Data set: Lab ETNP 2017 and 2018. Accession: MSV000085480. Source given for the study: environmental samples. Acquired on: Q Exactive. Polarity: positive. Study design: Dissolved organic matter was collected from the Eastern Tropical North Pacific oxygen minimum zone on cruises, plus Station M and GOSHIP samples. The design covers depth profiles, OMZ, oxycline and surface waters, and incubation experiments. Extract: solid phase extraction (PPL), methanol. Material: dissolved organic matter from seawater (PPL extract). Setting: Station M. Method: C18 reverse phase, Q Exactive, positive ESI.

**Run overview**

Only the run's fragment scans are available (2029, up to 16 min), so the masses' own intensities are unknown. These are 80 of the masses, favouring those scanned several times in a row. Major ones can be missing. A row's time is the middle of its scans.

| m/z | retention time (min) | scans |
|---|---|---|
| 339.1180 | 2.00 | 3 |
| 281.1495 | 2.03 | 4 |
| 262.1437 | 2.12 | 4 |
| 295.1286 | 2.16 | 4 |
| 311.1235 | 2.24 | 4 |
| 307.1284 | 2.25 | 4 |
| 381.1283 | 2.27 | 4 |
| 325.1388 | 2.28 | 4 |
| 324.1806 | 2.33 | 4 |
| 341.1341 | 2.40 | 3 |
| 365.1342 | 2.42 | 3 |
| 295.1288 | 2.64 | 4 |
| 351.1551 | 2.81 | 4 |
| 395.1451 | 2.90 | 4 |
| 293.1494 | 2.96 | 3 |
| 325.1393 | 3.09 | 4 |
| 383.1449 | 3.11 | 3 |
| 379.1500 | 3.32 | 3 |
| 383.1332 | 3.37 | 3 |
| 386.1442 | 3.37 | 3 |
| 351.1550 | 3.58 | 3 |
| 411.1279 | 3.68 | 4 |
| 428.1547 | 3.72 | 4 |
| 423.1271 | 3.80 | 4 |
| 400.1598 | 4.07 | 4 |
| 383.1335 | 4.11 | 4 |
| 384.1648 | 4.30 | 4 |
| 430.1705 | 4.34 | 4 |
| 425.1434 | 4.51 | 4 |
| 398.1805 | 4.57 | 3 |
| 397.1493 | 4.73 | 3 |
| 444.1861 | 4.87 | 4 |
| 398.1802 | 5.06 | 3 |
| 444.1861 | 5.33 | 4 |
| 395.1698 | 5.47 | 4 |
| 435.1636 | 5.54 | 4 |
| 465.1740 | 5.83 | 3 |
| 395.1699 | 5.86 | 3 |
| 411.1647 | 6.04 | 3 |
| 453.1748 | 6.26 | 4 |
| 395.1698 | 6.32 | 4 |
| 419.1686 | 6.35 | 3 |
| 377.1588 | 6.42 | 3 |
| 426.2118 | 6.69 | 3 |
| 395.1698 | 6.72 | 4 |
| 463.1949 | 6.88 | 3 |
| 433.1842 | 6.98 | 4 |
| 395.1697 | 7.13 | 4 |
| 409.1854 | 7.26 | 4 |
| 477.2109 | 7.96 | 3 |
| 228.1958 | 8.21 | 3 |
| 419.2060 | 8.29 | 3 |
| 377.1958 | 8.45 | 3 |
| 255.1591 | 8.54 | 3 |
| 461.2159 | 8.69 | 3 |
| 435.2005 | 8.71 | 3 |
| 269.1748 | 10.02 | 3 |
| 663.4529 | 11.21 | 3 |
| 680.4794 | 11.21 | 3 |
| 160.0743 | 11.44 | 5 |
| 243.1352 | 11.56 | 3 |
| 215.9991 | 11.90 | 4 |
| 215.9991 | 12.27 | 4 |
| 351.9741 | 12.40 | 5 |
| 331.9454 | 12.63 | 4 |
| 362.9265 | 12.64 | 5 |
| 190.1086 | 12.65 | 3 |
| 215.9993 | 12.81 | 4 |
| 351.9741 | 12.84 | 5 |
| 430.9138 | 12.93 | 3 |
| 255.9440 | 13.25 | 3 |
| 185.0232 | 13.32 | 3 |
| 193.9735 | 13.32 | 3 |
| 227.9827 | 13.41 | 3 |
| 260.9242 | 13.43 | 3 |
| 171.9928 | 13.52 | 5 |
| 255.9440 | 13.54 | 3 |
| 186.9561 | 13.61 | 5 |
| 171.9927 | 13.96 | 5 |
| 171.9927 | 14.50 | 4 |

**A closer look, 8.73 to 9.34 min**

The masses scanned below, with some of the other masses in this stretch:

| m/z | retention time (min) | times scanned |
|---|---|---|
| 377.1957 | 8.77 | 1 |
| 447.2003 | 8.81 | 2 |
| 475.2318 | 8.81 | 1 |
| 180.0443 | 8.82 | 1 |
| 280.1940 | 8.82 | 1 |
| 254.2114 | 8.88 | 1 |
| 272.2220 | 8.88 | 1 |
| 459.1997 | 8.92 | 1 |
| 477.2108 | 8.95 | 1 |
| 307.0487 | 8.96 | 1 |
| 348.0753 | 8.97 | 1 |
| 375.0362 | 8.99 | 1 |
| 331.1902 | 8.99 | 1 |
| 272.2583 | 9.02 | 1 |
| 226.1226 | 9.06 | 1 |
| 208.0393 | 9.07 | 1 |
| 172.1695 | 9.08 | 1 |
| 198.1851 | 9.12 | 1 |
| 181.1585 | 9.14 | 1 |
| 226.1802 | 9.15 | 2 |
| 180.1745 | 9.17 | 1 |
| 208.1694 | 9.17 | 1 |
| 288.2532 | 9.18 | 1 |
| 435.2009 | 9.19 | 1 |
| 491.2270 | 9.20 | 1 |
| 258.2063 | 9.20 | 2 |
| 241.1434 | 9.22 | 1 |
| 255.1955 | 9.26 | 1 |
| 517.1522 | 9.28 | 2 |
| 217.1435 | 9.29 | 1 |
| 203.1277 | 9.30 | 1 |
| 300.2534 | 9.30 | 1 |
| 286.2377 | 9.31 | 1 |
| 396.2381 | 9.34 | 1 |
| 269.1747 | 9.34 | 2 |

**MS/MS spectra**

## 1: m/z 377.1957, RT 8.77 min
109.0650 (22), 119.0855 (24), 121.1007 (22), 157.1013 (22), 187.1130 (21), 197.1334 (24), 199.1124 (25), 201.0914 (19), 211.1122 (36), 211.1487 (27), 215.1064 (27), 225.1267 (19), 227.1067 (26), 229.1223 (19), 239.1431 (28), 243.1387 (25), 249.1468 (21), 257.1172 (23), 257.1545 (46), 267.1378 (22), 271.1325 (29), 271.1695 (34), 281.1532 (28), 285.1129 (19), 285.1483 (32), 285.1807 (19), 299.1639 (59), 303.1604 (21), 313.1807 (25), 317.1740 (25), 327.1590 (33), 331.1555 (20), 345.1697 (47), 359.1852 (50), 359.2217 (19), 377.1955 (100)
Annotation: Composition C21H29O6+; not identified further. Estimated probability 1.00.
Peak assignments:
  109.0650 C7H9O+
  119.0855 C9H11+
  121.1007 C9H13+
  157.1013 C12H13+
  197.1334 C15H17+ loss of C6H12O6
  199.1124 C14H15O+ loss of C7H14O5
  201.0914 C13H13O2+ loss of C8H16O4
  211.1122 C15H15O+ loss of C6H14O5
  211.1487 C16H19+ loss of C5H10O6
  215.1064 C14H15O2+ loss of C7H14O4
  225.1267 C16H17O+ loss of C5H12O5
  227.1067 C15H15O2+ loss of C6H14O4
  229.1223 C15H17O2+ loss of C6H12O4
  239.1431 C17H19O+ loss of C4H10O5
  243.1387 C16H19O2+ loss of C5H10O4
  257.1172 C16H17O3+ loss of C5H12O3
  257.1545 C17H21O2+ loss of C4H8O4
  267.1378 C18H19O2+
  271.1325 C17H19O3+ loss of C4H10O3
  271.1695 C18H23O2+ loss of C3H6O4
  281.1532 C19H21O2+
  285.1483 C18H21O3+ loss of C3H8O3
  299.1639 C19H23O3+ loss of C2H6O3
  313.1807 C20H25O3+ loss of CH2O2 + H2O
  317.1740 C19H25O4+ loss of C2H4O2
  327.1590 C20H23O4+
  345.1697 C20H25O5+ loss of CH4O
  359.1852 C21H27O5+ loss of H2O
  377.1955 C21H29O6+ precursor

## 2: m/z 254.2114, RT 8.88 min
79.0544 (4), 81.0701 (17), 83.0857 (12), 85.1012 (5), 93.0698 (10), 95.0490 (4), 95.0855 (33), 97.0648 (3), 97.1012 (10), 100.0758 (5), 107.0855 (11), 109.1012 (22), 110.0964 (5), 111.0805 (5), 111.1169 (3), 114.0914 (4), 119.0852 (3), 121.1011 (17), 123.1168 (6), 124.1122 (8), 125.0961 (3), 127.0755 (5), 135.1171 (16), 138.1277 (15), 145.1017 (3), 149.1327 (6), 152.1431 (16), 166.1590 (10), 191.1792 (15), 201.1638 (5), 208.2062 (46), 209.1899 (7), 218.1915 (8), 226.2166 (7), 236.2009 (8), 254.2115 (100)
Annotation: Composition C15H28NO2+; not identified further. Estimated probability 0.99.
Peak assignments:
  79.0544 C6H7+ loss of C9H21NO2
  81.0701 C6H9+ loss of C9H19NO2
  83.0857 C6H11+ loss of C9H17NO2
  85.1012 C6H13+ loss of C9H15NO2
  93.0698 C7H9+ loss of C8H19NO2
  95.0490 C6H7O+ loss of C9H21NO
  95.0855 C7H11+ loss of C8H17NO2
  97.0648 C6H9O+ loss of C9H19NO
  97.1012 C7H13+ loss of C8H15NO2
  100.0758 C5H10NO+ loss of C10H18O
  107.0855 C8H11+ loss of C7H17NO2
  109.1012 C8H13+ loss of C7H15NO2
  110.0964 C7H12N+ loss of C8H16O2
  111.0805 C7H11O+ loss of C8H17NO
  111.1169 C8H15+ loss of C7H13NO2
  114.0914 C6H12NO+ loss of C9H16O
  119.0852 C9H11+
  121.1011 C9H13+ loss of C6H15NO2
  123.1168 C9H15+ loss of C6H13NO2
  124.1122 C8H14N+ loss of C7H14O2
  125.0961 C8H13O+ loss of C7H15NO
  127.0755 C7H11O2+ loss of C8H17N
  135.1171 C10H15+ loss of C5H13NO2
  138.1277 C9H16N+ loss of C6H12O2
  149.1327 C11H17+ loss of C4H11NO2
  152.1431 C10H18N+ loss of C5H10O2
  166.1590 C11H20N+ loss of C4H8O2
  191.1792 C14H23+ loss of CH5NO2
  201.1638 C15H21+ loss of 2 H2O + NH3
  208.2062 C14H26N+ loss of CH2O2
  209.1899 C14H25O+ loss of CH3NO
  226.2166 C14H28NO+ loss of CO
  236.2009 C15H26NO+ loss of H2O
  254.2115 C15H28NO2+ precursor

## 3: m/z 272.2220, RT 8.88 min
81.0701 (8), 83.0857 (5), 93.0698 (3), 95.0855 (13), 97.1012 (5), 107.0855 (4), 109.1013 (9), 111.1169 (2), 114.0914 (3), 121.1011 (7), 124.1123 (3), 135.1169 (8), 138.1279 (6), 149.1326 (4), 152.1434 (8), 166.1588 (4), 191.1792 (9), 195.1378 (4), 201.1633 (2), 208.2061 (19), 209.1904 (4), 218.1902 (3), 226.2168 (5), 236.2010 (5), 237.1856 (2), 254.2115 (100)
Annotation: Ion C15H30NO3+, likely [M+H]+ of C15H29NO3; structure open. Estimated probability 0.98.
Structure candidates for C15H29NO3 [M+H]+, most likely first:
  15-amino-15-oxopentadecanoic acid, NC(=O)CCCCCCCCCCCCCC(=O)O (in silico): 16%
  other: 84%
Peak assignments:
  81.0701 C6H9+ loss of C9H21NO3
  83.0857 C6H11+ loss of C9H19NO3
  95.0855 C7H11+ loss of C8H19NO3
  97.1012 C7H13+ loss of C8H17NO3
  109.1013 C8H13+ loss of C7H17NO3
  121.1011 C9H13+
  135.1169 C10H15+
  138.1279 C9H16N+ loss of C6H14O3
  149.1326 C11H17+
  152.1434 C10H18N+ loss of C5H12O3
  166.1588 C11H20N+ loss of C4H10O3
  191.1792 C14H23+
  208.2061 C14H26N+ loss of CH2O2 + H2O
  226.2168 C14H28NO+ loss of CH2O2
  236.2010 C15H26NO+ loss of 2 H2O
  254.2115 C15H28NO2+ loss of H2O

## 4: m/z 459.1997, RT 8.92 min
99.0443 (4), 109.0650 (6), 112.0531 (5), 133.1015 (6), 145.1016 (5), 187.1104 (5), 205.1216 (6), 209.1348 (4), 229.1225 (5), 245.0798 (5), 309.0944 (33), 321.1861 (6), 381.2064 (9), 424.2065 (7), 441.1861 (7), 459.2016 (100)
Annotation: By mass alone: 145.1016 C11H13+, 133.1015 C10H13+, 109.0650 C7H9O+, 99.0443 C5H7O2+. No formula scored well. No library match.

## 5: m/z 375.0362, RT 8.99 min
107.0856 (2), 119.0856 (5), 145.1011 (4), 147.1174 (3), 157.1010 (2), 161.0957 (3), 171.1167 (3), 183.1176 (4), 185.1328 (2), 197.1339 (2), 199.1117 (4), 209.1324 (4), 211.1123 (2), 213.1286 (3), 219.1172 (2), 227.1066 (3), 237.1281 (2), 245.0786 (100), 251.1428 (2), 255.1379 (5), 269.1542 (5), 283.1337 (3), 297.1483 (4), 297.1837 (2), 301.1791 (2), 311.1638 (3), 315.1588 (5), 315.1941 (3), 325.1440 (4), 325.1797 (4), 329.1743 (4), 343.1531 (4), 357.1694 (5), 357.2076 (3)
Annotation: Ranked ion formulas (unconfirmed): C15H16ClF3KO3+, score 0.90. The first would be C15H16ClF3O3 as [M+K]+. Under C15H16ClF3KO3+: assigned ions: 245.0786 C12H12F3O2+, 145.1011 C11H13+, 119.0856 C9H11+. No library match.

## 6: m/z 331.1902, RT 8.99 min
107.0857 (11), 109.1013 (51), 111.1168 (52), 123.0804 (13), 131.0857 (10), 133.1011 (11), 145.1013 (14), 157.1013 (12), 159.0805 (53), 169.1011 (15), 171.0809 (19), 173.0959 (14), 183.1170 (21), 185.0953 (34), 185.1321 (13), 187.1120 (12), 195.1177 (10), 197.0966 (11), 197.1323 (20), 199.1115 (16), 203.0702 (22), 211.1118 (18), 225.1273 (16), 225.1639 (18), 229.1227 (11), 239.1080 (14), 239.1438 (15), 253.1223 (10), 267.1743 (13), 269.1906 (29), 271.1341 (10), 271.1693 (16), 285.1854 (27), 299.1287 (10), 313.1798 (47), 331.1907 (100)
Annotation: Composition C20H27O4+; not identified further. Estimated probability 1.00.
Peak assignments:
  107.0857 C8H11+
  109.1013 C8H13+
  111.1168 C8H15+
  123.0804 C8H11O+
  131.0857 C10H11+
  133.1011 C10H13+ loss of C10H14O4
  145.1013 C11H13+ loss of C9H14O4
  157.1013 C12H13+ loss of C8H14O4
  159.0805 C11H11O+ loss of C9H16O3
  169.1011 C13H13+ loss of C7H14O4
  171.0809 C12H11O+ loss of C8H16O3
  173.0959 C12H13O+ loss of C8H14O3
  183.1170 C14H15+ loss of C6H12O4
  185.0953 C13H13O+ loss of C7H14O3
  185.1321 C14H17+ loss of C6H10O4
  187.1120 C13H15O+ loss of C7H12O3
  195.1177 C15H15+ loss of C5H12O4
  197.0966 C14H13O+ loss of C6H14O3
  197.1323 C15H17+ loss of C5H10O4
  199.1115 C14H15O+ loss of C6H12O3
  203.0702 C12H11O3+ loss of C8H16O
  211.1118 C15H15O+ loss of C5H12O3
  225.1273 C16H17O+ loss of C4H10O3
  225.1639 C17H21+ loss of C3H6O4
  229.1227 C15H17O2+ loss of C5H10O2
  239.1438 C17H19O+ loss of C3H8O3
  253.1223 C17H17O2+
  267.1743 C19H23O+ loss of CH2O2 + H2O
  269.1906 C19H25O+ loss of CH2O3
  271.1693 C18H23O2+ loss of C2H4O2
  285.1854 C19H25O2+ loss of CH2O2
  313.1798 C20H25O3+ loss of H2O
  331.1907 C20H27O4+ precursor

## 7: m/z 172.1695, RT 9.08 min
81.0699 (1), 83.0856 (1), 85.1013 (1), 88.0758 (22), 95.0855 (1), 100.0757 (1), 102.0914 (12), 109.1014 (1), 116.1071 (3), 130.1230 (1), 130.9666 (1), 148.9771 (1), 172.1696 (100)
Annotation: Ion C10H22NO+, likely [M+H]+ of C10H21NO; structure open. Estimated probability 0.98.
Structure candidates for C10H21NO [M+H]+, most likely first:
  Decanamide, CCCCCCCCCC(N)=O: 12%
  N,N-Dimethyloctanamide, CCCCCCCC(=O)N(C)C: 7%
  other: 81%
Peak assignments:
  85.1013 C6H13+ loss of C4H9NO
  88.0758 C4H10NO+ loss of C6H12
  100.0757 C5H10NO+ loss of C5H12
  102.0914 C5H12NO+ loss of C5H10
  116.1071 C6H14NO+ loss of C4H8
  172.1696 C10H22NO+ precursor

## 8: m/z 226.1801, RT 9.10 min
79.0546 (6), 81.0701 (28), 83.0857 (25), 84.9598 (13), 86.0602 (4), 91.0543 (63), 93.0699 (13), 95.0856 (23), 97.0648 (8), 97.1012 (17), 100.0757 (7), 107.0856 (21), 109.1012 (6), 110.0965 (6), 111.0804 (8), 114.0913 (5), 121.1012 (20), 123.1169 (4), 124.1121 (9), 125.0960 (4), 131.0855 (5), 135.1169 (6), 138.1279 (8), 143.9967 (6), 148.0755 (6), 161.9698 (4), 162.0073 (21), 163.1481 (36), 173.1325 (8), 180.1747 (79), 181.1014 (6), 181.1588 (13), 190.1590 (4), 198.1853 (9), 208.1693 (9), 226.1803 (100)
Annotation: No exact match. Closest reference: Brassylic acid, O=C(O)CCCCCCCCCCCC(=O)O ([M+H-H2O]+ 227.1642), shifted by -0.9840 (+HN -O). Ion formula C13H24NO2+. The formula is firmer than the structure.
Peak assignments:
  79.0546 C6H7+ loss of C7H17NO2
  81.0701 C6H9+ loss of C7H15NO2
  83.0857 C6H11+ loss of C7H13NO2
  91.0543 C7H7+
  93.0699 C7H9+ loss of C6H15NO2
  95.0856 C7H11+ loss of C6H13NO2
  97.0648 C6H9O+ loss of C7H15NO
  97.1012 C7H13+ loss of C6H11NO2
  100.0757 C5H10NO+ loss of C8H14O
  107.0856 C8H11+ loss of C5H13NO2
  109.1012 C8H13+ loss of C5H11NO2
  110.0965 C7H12N+ loss of C6H12O2
  111.0804 C7H11O+ loss of C6H13NO
  114.0913 C6H12NO+ loss of C7H12O
  121.1012 C9H13+ loss of C4H11NO2
  123.1169 C9H15+ loss of C4H9NO2
  124.1121 C8H14N+ loss of C5H10O2
  125.0960 C8H13O+ loss of C5H11NO
  131.0855 C10H11+
  135.1169 C10H15+ loss of C3H9NO2
  138.1279 C9H16N+ loss of C4H8O2
  163.1481 C12H19+ loss of CH5NO2
  173.1325 C13H17+ loss of 2 H2O + NH3
  180.1747 C12H22N+ loss of CH2O2
  181.1588 C12H21O+ loss of CH3NO
  190.1590 C13H20N+ loss of 2 H2O
  208.1693 C13H22NO+ loss of H2O
  226.1803 C13H24NO2+ precursor

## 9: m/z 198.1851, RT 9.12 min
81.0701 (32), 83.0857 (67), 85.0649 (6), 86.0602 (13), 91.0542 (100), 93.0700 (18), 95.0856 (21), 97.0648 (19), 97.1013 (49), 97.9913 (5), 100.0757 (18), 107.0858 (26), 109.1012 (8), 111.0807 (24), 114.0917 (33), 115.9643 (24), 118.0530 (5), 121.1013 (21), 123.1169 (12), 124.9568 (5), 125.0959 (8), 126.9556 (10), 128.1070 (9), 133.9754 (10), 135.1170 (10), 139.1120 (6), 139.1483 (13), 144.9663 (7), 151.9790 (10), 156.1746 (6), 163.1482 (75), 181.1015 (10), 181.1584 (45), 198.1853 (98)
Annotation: Composition C12H24NO+; not identified further. Estimated probability 1.00.
Peak assignments:
  81.0701 C6H9+ loss of C6H15NO
  83.0857 C6H11+ loss of C6H13NO
  85.0649 C5H9O+ loss of C7H15N
  86.0602 C4H8NO+ loss of C8H16
  91.0542 C7H7+
  93.0700 C7H9+
  95.0856 C7H11+ loss of C5H13NO
  97.0648 C6H9O+ loss of C6H15N
  97.1013 C7H13+ loss of C5H11NO
  100.0757 C5H10NO+ loss of C7H14
  107.0858 C8H11+
  109.1012 C8H13+ loss of C4H11NO
  111.0807 C7H11O+ loss of C5H13N
  114.0917 C6H12NO+ loss of C6H12
  121.1013 C9H13+
  123.1169 C9H15+ loss of C3H9NO
  125.0959 C8H13O+ loss of C4H11N
  128.1070 C7H14NO+ loss of C5H10
  135.1170 C10H15+
  139.1120 C9H15O+ loss of C3H9N
  139.1483 C10H19+ loss of C2H5NO
  156.1746 C10H22N+ loss of C2H2O
  163.1482 C12H19+ loss of H2O + NH3
  181.1584 C12H21O+ loss of NH3
  198.1853 C12H24NO+ precursor

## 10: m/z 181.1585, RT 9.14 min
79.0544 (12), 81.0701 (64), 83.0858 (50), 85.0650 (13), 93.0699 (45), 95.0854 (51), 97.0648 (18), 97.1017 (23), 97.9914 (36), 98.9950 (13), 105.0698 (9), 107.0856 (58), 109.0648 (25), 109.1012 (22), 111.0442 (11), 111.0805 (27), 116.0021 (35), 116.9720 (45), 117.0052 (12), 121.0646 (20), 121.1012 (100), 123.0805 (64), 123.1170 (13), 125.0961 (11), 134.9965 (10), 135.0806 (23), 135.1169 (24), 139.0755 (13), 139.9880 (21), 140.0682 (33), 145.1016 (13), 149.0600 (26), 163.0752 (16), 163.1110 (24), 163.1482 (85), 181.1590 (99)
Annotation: Composition C12H21O+; not identified further. Estimated probability 1.00.
Peak assignments:
  79.0544 C6H7+ loss of C6H14O
  81.0701 C6H9+ loss of C6H12O
  83.0858 C6H11+ loss of C6H10O
  85.0650 C5H9O+ loss of C7H12
  93.0699 C7H9+ loss of C5H12O
  95.0854 C7H11+ loss of C5H10O
  97.0648 C6H9O+ loss of C6H12
  97.1017 C7H13+ loss of C5H8O
  107.0856 C8H11+ loss of C4H10O
  109.0648 C7H9O+ loss of C5H12
  109.1012 C8H13+ loss of C4H8O
  111.0805 C7H11O+ loss of C5H10
  121.1012 C9H13+ loss of C3H8O
  123.0805 C8H11O+ loss of C4H10
  123.1170 C9H15+ loss of C3H6O
  125.0961 C8H13O+ loss of C4H8
  135.1169 C10H15+ loss of C2H6O
  163.1482 C12H19+ loss of H2O
  181.1590 C12H21O+ precursor

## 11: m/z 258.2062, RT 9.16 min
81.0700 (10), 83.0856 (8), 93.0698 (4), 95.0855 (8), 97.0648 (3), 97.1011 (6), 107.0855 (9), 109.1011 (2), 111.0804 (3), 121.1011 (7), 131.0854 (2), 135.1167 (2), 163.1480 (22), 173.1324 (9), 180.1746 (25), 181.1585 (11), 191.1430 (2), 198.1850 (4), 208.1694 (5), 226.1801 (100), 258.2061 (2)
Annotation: Composition C14H28NO3+; not identified further. Estimated probability 1.00.
Peak assignments:
  81.0700 C6H9+ loss of C8H19NO3
  83.0856 C6H11+ loss of C8H17NO3
  93.0698 C7H9+
  95.0855 C7H11+ loss of C7H17NO3
  97.1011 C7H13+ loss of C7H15NO3
  107.0855 C8H11+
  121.1011 C9H13+
  163.1480 C12H19+
  173.1324 C13H17+
  180.1746 C12H22N+ loss of C2H6O3
  181.1585 C12H21O+ loss of C2H7NO2
  198.1850 C12H24NO+ loss of C2H4O2
  208.1694 C13H22NO+
  226.1801 C13H24NO2+ loss of CH4O
  258.2061 C14H28NO3+ precursor

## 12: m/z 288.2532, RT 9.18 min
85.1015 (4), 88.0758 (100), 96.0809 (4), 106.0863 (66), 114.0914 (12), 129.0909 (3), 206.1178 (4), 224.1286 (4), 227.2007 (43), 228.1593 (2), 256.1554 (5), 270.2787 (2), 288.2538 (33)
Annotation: Neutral formula C16H33NO3 ([M+H]+); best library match Lauryl diethanolamide, SMILES CCCCCCCCCCCC(=O)N(CCO)CCO. Chain, branch and double-bond positions are not determined.
Peak assignments:
  85.1015 C6H13+
  88.0758 C4H10NO+
  106.0863 C4H12NO2+ loss of C12H22O
  227.2007 C14H27O2+ loss of C2H7NO
  288.2538 C16H34NO3+ precursor

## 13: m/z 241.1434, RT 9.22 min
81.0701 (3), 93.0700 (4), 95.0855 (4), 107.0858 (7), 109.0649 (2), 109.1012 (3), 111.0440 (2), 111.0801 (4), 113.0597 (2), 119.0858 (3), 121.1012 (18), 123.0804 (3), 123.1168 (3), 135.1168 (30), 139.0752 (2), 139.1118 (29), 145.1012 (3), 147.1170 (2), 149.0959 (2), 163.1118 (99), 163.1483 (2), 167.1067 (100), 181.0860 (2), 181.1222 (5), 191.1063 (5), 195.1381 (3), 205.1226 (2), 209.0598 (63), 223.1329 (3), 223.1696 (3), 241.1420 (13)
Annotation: Composition C13H21O4+; not identified further. Estimated probability 1.00.
Peak assignments:
  95.0855 C7H11+ loss of C6H10O4
  107.0858 C8H11+ loss of C5H10O4
  111.0801 C7H11O+ loss of C6H10O3
  121.1012 C9H13+ loss of C4H8O4
  135.1168 C10H15+ loss of C3H6O4
  139.1118 C9H15O+ loss of C4H6O3
  163.1118 C11H15O+ loss of C2H6O3
  167.1067 C10H15O2+ loss of C3H6O2
  181.1222 C11H17O2+ loss of C2H4O2
  191.1063 C12H15O2+
  241.1420 C13H21O4+ precursor

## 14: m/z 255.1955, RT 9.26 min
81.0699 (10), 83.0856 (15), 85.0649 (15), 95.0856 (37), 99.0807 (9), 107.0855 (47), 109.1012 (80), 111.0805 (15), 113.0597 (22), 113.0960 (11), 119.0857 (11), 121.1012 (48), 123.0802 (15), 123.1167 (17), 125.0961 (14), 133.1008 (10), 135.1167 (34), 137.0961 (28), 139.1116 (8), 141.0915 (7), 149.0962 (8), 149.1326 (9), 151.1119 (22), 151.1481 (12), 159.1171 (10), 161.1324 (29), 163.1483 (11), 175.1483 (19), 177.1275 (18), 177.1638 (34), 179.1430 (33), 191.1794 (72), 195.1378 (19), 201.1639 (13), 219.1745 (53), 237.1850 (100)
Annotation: Composition C15H27O3+; not identified further. Estimated probability 1.00.
Peak assignments:
  81.0699 C6H9+ loss of C9H18O3
  83.0856 C6H11+ loss of C9H16O3
  85.0649 C5H9O+ loss of C10H18O2
  95.0856 C7H11+ loss of C8H16O3
  99.0807 C6H11O+ loss of C9H16O2
  107.0855 C8H11+ loss of C7H16O3
  109.1012 C8H13+ loss of C7H14O3
  111.0805 C7H11O+ loss of C8H16O2
  113.0597 C6H9O2+ loss of C9H18O
  113.0960 C7H13O+ loss of C8H14O2
  119.0857 C9H11+
  121.1012 C9H13+ loss of C6H14O3
  123.0802 C8H11O+ loss of C7H16O2
  123.1167 C9H15+ loss of C6H12O3
  125.0961 C8H13O+ loss of C7H14O2
  133.1008 C10H13+
  135.1167 C10H15+ loss of C5H12O3
  137.0961 C9H13O+ loss of C6H14O2
  139.1116 C9H15O+ loss of C6H12O2
  141.0915 C8H13O2+ loss of C7H14O
  149.1326 C11H17+ loss of C4H10O3
  151.1119 C10H15O+ loss of C5H12O2
  151.1481 C11H19+ loss of C4H8O3
  159.1171 C12H15+
  161.1324 C12H17+
  163.1483 C12H19+ loss of C3H8O3
  175.1483 C13H19+
  177.1275 C12H17O+
  177.1638 C13H21+ loss of C2H6O3
  179.1430 C12H19O+ loss of C3H8O2
  191.1794 C14H23+ loss of CH2O2 + H2O
  195.1378 C12H19O2+ loss of C3H8O
  201.1639 C15H21+ loss of 3 H2O
  219.1745 C15H23O+ loss of 2 H2O
  237.1850 C15H25O2+ loss of H2O

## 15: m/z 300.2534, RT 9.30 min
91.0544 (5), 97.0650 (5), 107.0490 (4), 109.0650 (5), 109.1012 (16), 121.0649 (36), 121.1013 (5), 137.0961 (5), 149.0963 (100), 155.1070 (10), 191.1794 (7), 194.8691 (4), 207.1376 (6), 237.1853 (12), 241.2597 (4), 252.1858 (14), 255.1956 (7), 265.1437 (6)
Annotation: Ion C17H34NO3+, likely [M+NH4]+ of C17H30O3; structure open. A better scan would help confirm this. Estimated probability 0.77.
Peak assignments:
  91.0544 C7H7+
  97.0650 C6H9O+
  107.0490 C7H7O+
  109.0650 C7H9O+
  109.1012 C8H13+ loss of C9H21NO3
  121.0649 C8H9O+
  121.1013 C9H13+
  137.0961 C9H13O+
  149.0963 C10H13O+
  155.1070 C9H15O2+ loss of C8H19NO
  191.1794 C14H23+
  237.1853 C15H25O2+
  255.1956 C15H27O3+ loss of C2H7N

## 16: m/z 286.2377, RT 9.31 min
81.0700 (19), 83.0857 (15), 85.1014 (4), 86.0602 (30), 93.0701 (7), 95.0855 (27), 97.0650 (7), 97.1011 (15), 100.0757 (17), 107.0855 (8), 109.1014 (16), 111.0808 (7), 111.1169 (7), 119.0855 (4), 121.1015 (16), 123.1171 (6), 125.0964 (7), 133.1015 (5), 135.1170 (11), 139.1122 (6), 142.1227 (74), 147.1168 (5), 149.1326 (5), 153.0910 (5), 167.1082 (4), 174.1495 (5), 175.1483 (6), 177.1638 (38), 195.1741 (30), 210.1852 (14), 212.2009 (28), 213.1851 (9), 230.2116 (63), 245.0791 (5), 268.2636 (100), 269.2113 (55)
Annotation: Composition C16H32NO3+; not identified further. Estimated probability 0.97.
Peak assignments:
  81.0700 C6H9+
  83.0857 C6H11+
  85.1014 C6H13+
  86.0602 C4H8NO+
  93.0701 C7H9+
  95.0855 C7H11+ loss of C9H21NO3
  97.0650 C6H9O+ loss of C10H23NO2
  97.1011 C7H13+ loss of C9H19NO3
  100.0757 C5H10NO+ loss of C11H22O2
  107.0855 C8H11+
  109.1014 C8H13+ loss of C8H19NO3
  111.0808 C7H11O+ loss of C9H21NO2
  111.1169 C8H15+ loss of C8H17NO3
  119.0855 C9H11+
  121.1015 C9H13+
  123.1171 C9H15+ loss of C7H17NO3
  125.0964 C8H13O+ loss of C8H19NO2
  133.1015 C10H13+
  135.1170 C10H15+
  139.1122 C9H15O+ loss of C7H17NO2
  142.1227 C8H16NO+ loss of C8H16O2
  147.1168 C11H15+
  149.1326 C11H17+
  153.0910 C9H13O2+
  174.1495 C9H20NO2+ loss of C7H12O
  175.1483 C13H19+
  177.1638 C13H21+
  195.1741 C13H23O+ loss of C3H9NO2
  210.1852 C13H24NO+ loss of C3H8O2
  212.2009 C13H26NO+ loss of C3H6O2
  213.1851 C13H25O2+ loss of C3H7NO
  230.2116 C13H28NO2+ loss of C3H4O
  269.2113 C16H29O3+ loss of NH3

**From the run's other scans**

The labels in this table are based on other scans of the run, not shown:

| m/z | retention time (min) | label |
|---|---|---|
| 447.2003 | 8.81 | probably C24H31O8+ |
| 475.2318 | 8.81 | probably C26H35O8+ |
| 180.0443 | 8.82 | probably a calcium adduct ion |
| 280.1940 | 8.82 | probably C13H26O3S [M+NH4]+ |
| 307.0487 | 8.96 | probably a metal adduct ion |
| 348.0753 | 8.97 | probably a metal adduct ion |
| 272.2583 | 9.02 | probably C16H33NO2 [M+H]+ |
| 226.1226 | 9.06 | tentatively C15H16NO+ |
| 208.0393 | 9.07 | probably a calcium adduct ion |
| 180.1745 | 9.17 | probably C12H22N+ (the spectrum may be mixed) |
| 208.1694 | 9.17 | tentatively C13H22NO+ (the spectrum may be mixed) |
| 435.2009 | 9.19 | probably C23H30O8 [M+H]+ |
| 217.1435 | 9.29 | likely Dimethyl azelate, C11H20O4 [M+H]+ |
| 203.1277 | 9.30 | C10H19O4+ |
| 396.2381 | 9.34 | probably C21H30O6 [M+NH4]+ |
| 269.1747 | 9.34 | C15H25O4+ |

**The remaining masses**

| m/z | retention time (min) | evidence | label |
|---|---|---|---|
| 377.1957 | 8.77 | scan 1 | C21H29O6+ |
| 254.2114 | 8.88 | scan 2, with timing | probably [M+H-H2O]+ of the molecule that gives 272.2220 (C15H29NO3) |
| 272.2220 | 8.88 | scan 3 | probably C15H29NO3 [M+H]+ |
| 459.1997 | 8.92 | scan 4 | unknown |
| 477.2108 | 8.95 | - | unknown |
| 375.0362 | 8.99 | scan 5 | unknown |
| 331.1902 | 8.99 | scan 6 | C20H27O4+ |
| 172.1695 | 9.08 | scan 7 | probably C10H21NO [M+H]+ |
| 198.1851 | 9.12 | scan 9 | C12H24NO+ |
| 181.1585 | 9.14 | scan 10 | C12H21O+ |
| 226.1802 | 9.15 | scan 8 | C13H24NO2+ |
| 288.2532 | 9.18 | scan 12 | putatively Lauryl diethanolamide or an isomer, C16H33NO3 [M+H]+, usually a lab contaminant |
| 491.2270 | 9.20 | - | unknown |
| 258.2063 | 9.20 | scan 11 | C14H28NO3+ |
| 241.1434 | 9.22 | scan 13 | C13H21O4+ |
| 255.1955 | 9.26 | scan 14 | C15H27O3+ |
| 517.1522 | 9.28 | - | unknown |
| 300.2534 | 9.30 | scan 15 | probably C17H30O3 [M+NH4]+ |
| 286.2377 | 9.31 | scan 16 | C16H32NO3+ |

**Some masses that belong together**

- At 8.88 min, 2 masses probably come from one molecule, C15H29NO3: 272.2220 [M+H]+ and 254.2114 [M+H-H2O]+.